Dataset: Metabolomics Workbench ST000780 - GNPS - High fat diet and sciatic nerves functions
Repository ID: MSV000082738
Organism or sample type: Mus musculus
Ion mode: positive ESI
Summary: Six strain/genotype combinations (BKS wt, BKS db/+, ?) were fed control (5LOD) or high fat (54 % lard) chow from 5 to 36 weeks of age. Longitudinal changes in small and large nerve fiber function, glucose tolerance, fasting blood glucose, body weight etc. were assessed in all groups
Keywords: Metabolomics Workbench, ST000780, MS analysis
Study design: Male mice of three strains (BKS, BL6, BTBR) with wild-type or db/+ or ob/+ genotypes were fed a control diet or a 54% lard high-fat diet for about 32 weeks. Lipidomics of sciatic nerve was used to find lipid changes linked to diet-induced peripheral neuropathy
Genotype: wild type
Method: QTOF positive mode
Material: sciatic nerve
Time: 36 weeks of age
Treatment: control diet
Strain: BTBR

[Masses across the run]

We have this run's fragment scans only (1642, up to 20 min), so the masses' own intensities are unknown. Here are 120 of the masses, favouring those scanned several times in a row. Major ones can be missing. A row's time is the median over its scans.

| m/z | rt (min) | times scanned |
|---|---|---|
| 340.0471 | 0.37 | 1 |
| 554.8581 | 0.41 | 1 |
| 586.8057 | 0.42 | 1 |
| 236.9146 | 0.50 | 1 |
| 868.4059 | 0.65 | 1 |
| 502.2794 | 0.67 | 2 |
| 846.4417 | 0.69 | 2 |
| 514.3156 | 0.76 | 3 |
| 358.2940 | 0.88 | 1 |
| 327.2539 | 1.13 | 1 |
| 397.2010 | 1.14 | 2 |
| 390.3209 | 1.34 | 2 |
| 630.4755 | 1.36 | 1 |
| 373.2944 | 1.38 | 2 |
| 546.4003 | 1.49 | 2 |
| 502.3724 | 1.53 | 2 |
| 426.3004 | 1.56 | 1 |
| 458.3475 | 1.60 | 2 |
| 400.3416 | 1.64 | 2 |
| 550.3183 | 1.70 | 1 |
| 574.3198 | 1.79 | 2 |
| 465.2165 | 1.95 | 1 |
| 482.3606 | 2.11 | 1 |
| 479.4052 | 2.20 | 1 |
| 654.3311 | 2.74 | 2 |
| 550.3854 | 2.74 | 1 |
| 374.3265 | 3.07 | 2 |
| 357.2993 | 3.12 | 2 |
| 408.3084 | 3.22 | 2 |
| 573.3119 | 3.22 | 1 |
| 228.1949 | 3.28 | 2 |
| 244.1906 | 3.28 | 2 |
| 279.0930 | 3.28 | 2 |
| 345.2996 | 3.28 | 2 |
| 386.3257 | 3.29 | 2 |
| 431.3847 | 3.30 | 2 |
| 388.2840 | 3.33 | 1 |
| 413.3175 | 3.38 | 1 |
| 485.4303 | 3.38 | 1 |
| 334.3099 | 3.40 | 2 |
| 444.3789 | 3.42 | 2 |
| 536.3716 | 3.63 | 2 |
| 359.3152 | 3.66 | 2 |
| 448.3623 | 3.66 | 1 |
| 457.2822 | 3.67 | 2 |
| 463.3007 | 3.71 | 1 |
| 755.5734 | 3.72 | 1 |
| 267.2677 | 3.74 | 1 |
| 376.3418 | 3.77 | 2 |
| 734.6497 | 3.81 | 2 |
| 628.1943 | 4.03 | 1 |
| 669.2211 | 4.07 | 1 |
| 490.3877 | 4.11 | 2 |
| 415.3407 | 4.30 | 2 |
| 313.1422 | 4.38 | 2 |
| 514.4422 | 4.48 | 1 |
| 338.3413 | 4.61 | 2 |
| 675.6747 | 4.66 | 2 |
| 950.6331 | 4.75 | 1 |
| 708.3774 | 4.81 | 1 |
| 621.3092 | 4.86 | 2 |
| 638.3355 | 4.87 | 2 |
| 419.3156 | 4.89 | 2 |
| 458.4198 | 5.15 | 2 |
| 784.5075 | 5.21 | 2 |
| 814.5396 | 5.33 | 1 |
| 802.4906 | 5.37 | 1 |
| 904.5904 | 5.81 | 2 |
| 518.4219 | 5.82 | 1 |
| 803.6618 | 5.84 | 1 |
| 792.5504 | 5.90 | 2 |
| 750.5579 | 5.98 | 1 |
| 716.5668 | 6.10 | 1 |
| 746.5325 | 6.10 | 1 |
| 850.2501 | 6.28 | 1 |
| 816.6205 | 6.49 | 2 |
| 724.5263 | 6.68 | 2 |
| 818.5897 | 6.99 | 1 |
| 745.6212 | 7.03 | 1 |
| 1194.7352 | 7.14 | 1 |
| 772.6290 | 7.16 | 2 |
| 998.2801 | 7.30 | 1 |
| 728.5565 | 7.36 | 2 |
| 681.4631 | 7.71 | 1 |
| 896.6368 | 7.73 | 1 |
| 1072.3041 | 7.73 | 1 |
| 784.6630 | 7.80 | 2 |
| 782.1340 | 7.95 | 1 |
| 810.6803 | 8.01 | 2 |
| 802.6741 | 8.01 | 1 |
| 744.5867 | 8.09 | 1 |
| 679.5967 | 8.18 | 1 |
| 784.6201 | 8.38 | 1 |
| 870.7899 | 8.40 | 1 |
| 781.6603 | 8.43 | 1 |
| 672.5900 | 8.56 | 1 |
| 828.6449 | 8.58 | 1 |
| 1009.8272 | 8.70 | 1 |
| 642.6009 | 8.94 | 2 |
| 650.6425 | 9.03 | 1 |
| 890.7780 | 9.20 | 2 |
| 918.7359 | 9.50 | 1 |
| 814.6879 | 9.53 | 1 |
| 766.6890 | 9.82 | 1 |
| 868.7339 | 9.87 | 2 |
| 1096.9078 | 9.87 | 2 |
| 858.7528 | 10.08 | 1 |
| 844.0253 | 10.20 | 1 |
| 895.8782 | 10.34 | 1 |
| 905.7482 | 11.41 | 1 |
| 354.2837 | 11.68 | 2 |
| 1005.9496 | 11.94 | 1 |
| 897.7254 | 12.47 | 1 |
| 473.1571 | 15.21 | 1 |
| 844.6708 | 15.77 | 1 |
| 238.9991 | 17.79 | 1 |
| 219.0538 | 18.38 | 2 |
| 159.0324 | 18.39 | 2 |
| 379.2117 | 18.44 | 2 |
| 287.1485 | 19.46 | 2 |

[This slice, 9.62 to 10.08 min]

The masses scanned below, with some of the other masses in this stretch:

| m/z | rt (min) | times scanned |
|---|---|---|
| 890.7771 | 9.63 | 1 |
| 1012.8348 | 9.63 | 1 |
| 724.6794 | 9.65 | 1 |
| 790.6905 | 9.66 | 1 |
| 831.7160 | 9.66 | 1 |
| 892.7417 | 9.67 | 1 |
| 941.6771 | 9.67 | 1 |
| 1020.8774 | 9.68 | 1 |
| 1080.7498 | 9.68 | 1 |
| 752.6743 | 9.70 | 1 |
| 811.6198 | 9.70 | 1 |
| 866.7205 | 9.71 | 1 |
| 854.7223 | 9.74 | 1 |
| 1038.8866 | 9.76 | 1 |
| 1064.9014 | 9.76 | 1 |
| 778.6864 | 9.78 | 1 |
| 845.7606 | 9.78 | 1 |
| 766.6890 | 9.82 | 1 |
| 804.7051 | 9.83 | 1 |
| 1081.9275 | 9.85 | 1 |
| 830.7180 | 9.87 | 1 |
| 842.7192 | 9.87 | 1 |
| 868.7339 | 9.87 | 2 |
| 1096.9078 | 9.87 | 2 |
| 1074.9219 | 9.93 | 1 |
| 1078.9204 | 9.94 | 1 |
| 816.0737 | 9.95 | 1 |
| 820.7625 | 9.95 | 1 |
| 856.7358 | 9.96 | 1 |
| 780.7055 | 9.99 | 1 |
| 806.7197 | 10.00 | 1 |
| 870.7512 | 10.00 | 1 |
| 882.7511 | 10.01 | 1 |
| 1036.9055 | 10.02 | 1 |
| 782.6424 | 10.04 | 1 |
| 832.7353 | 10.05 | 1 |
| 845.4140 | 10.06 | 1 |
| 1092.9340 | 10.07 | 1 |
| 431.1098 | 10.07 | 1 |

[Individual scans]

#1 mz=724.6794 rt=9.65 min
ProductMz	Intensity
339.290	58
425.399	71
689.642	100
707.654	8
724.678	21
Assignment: Lipid: DG 18:1_24:0 (C45H86O5, [M+NH4]+).
Peak assignments:
m/z 339.290 C21H39O3+
m/z 425.399 C27H53O3+
m/z 689.642 C45H85O4+ (H2O + NH3 lost)
m/z 707.654 C45H87O5+ (NH3 lost)
m/z 724.678 precursor

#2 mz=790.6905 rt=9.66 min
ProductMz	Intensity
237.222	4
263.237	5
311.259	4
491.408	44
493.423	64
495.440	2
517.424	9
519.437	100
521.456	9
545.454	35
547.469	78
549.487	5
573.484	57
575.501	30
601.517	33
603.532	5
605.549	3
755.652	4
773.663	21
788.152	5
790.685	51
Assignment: Lipid: TG 46:3 (C49H88O6, [M+NH4]+). Only the total of carbons and double bonds is known.
Peak assignments:
m/z 237.222 C16H29O+
m/z 263.237 C18H31O+
m/z 311.259 C19H35O3+
m/z 491.408 C31H55O4+
m/z 517.424 C33H57O4+
m/z 521.456 C33H61O4+
m/z 545.454 C35H61O4+
m/z 549.487 C35H65O4+
m/z 575.501 C37H67O4+
m/z 601.517 C39H69O4+
m/z 773.663 C49H89O6+ (NH3 lost)
m/z 790.685 precursor

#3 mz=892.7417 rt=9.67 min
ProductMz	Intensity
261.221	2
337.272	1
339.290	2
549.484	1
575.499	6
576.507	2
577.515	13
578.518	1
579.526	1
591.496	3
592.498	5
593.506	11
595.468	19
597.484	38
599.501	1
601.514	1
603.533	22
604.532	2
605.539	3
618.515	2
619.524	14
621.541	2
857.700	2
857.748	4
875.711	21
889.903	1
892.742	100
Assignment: The ion is C57H98NO6+.

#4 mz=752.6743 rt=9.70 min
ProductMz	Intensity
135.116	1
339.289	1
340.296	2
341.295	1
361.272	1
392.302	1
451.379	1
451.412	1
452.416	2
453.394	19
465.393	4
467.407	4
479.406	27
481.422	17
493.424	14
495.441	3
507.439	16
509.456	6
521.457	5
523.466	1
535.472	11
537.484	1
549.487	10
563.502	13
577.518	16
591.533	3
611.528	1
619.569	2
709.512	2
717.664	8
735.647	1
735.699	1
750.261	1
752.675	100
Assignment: The ion is C46H90NO6+. (p = 1.00). Likely class: Glycerolipids.
Peak assignments:
m/z 339.289 C21H39O3+
m/z 453.394 C28H53O4+
m/z 465.393 C29H53O4+
m/z 493.424 C31H57O4+
m/z 495.441 C31H59O4+
m/z 507.439 C32H59O4+
m/z 509.456 C32H61O4+
m/z 521.457 C33H61O4+
m/z 535.472 C34H63O4+
m/z 549.487 C35H65O4+
m/z 563.502 C36H67O4+
m/z 577.518 C37H69O4+
m/z 591.533 C38H71O4+
m/z 611.528 C37H71O6+
m/z 619.569 C40H75O4+
m/z 717.664 C46H87NO4+•
m/z 752.675 precursor

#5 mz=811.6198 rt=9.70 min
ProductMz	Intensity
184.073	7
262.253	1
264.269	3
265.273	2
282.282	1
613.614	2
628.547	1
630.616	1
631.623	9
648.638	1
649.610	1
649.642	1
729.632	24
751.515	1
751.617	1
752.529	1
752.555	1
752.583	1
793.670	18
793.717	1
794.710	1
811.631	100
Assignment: Elutes with scan 2, and the two masses fit one molecule, C49H88O6, as [M+NH4]+ there and [M+K]+ here. That would make the ion C49H88KO6+.

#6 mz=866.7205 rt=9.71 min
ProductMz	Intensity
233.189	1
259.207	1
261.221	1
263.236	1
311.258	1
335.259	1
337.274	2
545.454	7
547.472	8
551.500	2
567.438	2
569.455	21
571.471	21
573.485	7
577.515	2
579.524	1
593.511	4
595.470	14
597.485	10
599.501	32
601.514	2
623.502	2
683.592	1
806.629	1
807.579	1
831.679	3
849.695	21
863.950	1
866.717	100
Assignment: triacylglycerol; TG 52:7; C55H92O6; [M+NH4]+.
Peak assignments:
m/z 261.221 C18H29O+
m/z 311.258 C19H35O3+
m/z 337.274 C21H37O3+
m/z 545.454 C35H61O4+
m/z 547.472 C35H63O4+
m/z 569.455 C37H61O4+
m/z 571.471 C37H63O4+
m/z 593.511 C37H69O5+
m/z 595.470 C39H63O4+
m/z 597.485 C39H65O4+
m/z 599.501 C39H67O4+
m/z 623.502 C41H67O4+
m/z 849.695 C55H93O6+ (NH3 lost)
m/z 866.717 precursor

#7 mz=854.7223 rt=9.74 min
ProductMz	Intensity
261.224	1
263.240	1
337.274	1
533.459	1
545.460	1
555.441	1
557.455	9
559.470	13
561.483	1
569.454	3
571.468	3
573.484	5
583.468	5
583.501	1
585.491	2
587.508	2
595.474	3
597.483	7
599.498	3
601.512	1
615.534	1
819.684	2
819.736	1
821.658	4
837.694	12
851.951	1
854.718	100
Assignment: [M+NH4]+ of TG 51:6, C54H92O6 (rule-based lipid annotation).
Peak assignments:
m/z 261.224 C18H29O+
m/z 263.240 C18H31O+
m/z 337.274 C21H37O3+
m/z 533.459 C34H61O4+
m/z 545.460 C35H61O4+
m/z 555.441 C36H59O4+
m/z 557.455 C36H61O4+
m/z 559.470 C36H63O4+
m/z 569.454 C37H61O4+
m/z 585.491 C38H65O4+
m/z 587.508 C38H67O4+
m/z 595.474 C39H63O4+
m/z 615.534 C40H71O4+
m/z 819.684 C54H91O5+ (H2O + NH3 lost)
m/z 837.694 C54H93O6+ (NH3 lost)
m/z 854.718 precursor

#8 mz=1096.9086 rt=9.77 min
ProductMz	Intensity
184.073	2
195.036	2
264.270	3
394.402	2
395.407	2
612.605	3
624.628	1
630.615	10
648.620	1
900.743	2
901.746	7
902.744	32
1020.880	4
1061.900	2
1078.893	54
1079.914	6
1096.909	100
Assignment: Ion formula probably C66H123NNaO9+. Another ion of the same compound would help confirm this. (p = 0.61).
Peak assignments:
m/z 264.270 C18H34N+
m/z 612.605 C40H79NNaO+
m/z 630.615 C40H81NNaO2+
m/z 1079.914 C66H122NNaO8+•
m/z 1096.909 precursor

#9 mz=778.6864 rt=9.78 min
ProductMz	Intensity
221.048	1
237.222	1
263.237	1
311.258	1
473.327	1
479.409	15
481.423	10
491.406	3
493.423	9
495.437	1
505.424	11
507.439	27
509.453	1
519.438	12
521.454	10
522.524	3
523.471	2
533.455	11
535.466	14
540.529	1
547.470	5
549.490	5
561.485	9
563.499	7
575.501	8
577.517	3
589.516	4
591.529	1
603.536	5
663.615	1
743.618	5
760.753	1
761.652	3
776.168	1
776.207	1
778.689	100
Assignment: Lipid: TG 45:2 (C48H88O6, [M+NH4]+).
Peak assignments:
m/z 479.409 C30H55O4+
m/z 505.424 C32H57O4+
m/z 507.439 C32H59O4+
m/z 522.524 C34H68NO2+
m/z 523.471 C33H63O4+
m/z 533.455 C34H61O4+
m/z 549.490 C35H65O4+
m/z 575.501 C37H67O4+
m/z 577.517 C37H69O4+
m/z 603.536 C39H71O4+
m/z 778.689 precursor

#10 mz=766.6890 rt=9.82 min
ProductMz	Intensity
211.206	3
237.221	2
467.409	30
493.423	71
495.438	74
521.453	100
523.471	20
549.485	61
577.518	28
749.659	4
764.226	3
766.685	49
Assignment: Level 3: TG 44:1 | C47H88O6 | [M+NH4]+.
Peak assignments:
m/z 467.409 C29H55O4+
m/z 493.423 C31H57O4+
m/z 523.471 C33H63O4+
m/z 549.485 C35H65O4+
m/z 577.518 C37H69O4+

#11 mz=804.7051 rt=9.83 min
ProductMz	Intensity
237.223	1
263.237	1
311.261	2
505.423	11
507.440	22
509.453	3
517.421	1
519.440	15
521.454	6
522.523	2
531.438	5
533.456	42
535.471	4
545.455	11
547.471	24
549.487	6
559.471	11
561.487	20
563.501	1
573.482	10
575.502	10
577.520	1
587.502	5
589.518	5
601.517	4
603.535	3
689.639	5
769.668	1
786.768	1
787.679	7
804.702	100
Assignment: Lipid: TG 47:3 (C50H90O6, [M+NH4]+).
Peak assignments:
m/z 311.261 C19H35O3+
m/z 505.423 C32H57O4+
m/z 507.440 C32H59O4+
m/z 519.440 C33H59O4+
m/z 522.523 C34H68NO2+
m/z 533.456 C34H61O4+
m/z 535.471 C34H63O4+
m/z 545.455 C35H61O4+
m/z 547.471 C35H63O4+
m/z 549.487 C35H65O4+
m/z 559.471 C36H63O4+
m/z 561.487 C36H65O4+
m/z 575.502 C37H67O4+
m/z 587.502 C38H67O4+
m/z 589.518 C38H69O4+
m/z 601.517 C39H69O4+
m/z 603.535 C39H71O4+
m/z 689.639 C44H83NO4+•
m/z 787.679 C50H91O6+ (NH3 lost)
m/z 804.702 precursor

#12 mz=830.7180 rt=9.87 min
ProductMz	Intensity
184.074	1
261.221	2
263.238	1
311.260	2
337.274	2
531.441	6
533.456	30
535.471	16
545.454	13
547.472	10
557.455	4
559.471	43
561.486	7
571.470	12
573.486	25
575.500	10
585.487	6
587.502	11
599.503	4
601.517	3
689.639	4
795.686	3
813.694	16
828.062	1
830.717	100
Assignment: Lipid: TG 49:4 (C52H92O6, [M+NH4]+).
Peak assignments:
m/z 531.441 C34H59O4+
m/z 533.456 C34H61O4+
m/z 535.471 C34H63O4+
m/z 547.472 C35H63O4+
m/z 557.455 C36H61O4+
m/z 559.471 C36H63O4+
m/z 561.486 C36H65O4+
m/z 571.470 C37H63O4+
m/z 573.486 C37H65O4+
m/z 585.487 C38H65O4+
m/z 587.502 C38H67O4+
m/z 599.503 C39H67O4+
m/z 601.517 C39H69O4+
m/z 689.639 C44H83NO4+•
m/z 795.686 C52H91O5+ (H2O + NH3 lost)
m/z 813.694 C52H93O6+ (NH3 lost)
m/z 830.717 precursor

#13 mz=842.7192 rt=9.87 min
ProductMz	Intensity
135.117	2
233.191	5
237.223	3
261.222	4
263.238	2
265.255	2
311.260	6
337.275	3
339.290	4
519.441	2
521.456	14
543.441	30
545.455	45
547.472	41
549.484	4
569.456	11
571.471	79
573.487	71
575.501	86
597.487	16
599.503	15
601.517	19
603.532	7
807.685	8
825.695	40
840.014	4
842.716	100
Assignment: Lipid: TG 50:5 (C53H92O6, [M+NH4]+).
Peak assignments:
m/z 233.191 C16H25O+
m/z 261.222 C18H29O+
m/z 311.260 C19H35O3+
m/z 339.290 C21H39O3+
m/z 521.456 C33H61O4+
m/z 543.441 C35H59O4+
m/z 545.455 C35H61O4+
m/z 547.472 C35H63O4+
m/z 569.456 C37H61O4+
m/z 571.471 C37H63O4+
m/z 573.487 C37H65O4+
m/z 575.501 C37H67O4+
m/z 597.487 C39H65O4+
m/z 599.503 C39H67O4+
m/z 601.517 C39H69O4+
m/z 603.532 C39H71O4+
m/z 807.685 C53H91O5+ (H2O + NH3 lost)
m/z 825.695 C53H93O6+ (NH3 lost)
m/z 842.716 precursor

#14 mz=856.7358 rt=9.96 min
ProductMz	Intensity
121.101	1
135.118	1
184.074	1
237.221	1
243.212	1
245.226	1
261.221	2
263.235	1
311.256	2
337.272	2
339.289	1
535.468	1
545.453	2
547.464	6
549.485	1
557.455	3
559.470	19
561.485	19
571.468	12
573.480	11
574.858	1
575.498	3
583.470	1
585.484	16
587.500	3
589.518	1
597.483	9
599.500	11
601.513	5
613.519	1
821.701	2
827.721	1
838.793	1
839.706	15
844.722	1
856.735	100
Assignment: The ion is C54H98NO6+.

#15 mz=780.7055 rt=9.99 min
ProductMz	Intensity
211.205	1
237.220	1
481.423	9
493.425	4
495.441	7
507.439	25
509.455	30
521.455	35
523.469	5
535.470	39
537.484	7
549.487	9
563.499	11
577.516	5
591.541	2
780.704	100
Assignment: Lipid: TG 45:1 (C48H90O6, [M+NH4]+). Sum composition; the individual chains are not resolved.
Peak assignments:
m/z 481.423 C30H57O4+
m/z 493.425 C31H57O4+
m/z 495.441 C31H59O4+
m/z 509.455 C32H61O4+
m/z 521.455 C33H61O4+
m/z 535.470 C34H63O4+
m/z 549.487 C35H65O4+
m/z 780.704 precursor

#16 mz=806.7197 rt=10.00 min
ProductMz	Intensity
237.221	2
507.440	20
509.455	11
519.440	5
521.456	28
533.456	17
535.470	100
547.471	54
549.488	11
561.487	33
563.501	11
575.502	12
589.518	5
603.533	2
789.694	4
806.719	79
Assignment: Lipid: TG 47:2 (C50H92O6, [M+NH4]+).
Peak assignments:
m/z 507.440 C32H59O4+
m/z 509.455 C32H61O4+
m/z 519.440 C33H59O4+
m/z 521.456 C33H61O4+
m/z 533.456 C34H61O4+
m/z 535.470 C34H63O4+
m/z 547.471 C35H63O4+
m/z 549.488 C35H65O4+
m/z 561.487 C36H65O4+
m/z 563.501 C36H67O4+
m/z 575.502 C37H67O4+
m/z 589.518 C38H69O4+
m/z 789.694 C50H93O6+ (NH3 lost)
m/z 806.719 precursor

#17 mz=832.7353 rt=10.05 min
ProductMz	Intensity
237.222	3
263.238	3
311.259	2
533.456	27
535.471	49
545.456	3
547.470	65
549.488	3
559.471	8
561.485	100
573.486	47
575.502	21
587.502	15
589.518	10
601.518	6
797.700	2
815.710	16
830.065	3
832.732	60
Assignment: triacylglycerol; TG 49:3; C52H94O6; [M+NH4]+.
Peak assignments:
m/z 533.456 C34H61O4+
m/z 535.471 C34H63O4+
m/z 547.470 C35H63O4+
m/z 559.471 C36H63O4+
m/z 573.486 C37H65O4+
m/z 575.502 C37H67O4+
m/z 587.502 C38H67O4+
m/z 589.518 C38H69O4+
m/z 601.518 C39H69O4+
m/z 815.710 C52H95O6+ (NH3 lost)
m/z 832.732 precursor

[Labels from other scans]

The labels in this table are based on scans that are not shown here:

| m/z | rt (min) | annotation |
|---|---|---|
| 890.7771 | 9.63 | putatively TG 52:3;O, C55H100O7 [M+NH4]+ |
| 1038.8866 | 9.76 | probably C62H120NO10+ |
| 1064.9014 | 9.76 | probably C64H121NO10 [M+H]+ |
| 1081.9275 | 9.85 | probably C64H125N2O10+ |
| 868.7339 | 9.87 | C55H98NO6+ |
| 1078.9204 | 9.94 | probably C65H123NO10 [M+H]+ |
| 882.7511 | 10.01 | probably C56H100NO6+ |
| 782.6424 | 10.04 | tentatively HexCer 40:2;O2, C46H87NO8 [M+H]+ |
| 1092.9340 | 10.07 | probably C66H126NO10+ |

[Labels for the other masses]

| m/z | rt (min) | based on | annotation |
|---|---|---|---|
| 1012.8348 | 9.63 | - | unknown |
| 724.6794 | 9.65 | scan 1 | DG 18:1_24:0, C45H86O5 [M+NH4]+ |
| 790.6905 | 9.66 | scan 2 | TG 46:3, C49H88O6 [M+NH4]+ |
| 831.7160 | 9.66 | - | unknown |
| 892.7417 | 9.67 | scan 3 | probably C57H98NO6+ |
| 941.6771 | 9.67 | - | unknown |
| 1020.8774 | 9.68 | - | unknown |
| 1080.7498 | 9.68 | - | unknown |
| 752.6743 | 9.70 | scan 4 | C46H90NO6+ |
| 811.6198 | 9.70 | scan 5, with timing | probably [M+K]+ of the molecule that gives 790.6905 (TG 46:3) |
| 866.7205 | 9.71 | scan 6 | TG 52:7, C55H92O6 [M+NH4]+ |
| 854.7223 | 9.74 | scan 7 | TG 51:6, C54H92O6 [M+NH4]+ |
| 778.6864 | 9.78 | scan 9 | TG 45:2, C48H88O6 [M+NH4]+ |
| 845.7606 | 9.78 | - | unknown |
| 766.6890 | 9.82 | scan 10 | TG 44:1, C47H88O6 [M+NH4]+ |
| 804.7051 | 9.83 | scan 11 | TG 47:3, C50H90O6 [M+NH4]+ |
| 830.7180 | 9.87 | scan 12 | TG 49:4, C52H92O6 [M+NH4]+ |
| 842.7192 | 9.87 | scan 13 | TG 50:5, C53H92O6 [M+NH4]+ |
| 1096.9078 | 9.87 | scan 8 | tentatively C66H123NNaO9+ |
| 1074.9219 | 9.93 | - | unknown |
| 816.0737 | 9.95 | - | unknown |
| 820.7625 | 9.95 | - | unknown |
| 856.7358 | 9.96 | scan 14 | probably C54H98NO6+ |
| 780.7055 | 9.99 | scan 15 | TG 45:1, C48H90O6 [M+NH4]+ |
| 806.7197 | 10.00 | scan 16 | TG 47:2, C50H92O6 [M+NH4]+ |
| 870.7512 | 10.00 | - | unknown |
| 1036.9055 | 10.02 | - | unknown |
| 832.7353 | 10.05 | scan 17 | TG 49:3, C52H94O6 [M+NH4]+ |
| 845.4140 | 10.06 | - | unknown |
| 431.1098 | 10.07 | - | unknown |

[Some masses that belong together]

- At 9.66 min, 2 masses probably come from one molecule, TG 46:3 (C49H88O6): 790.6905 [M+NH4]+ and 811.6198 [M+K]+.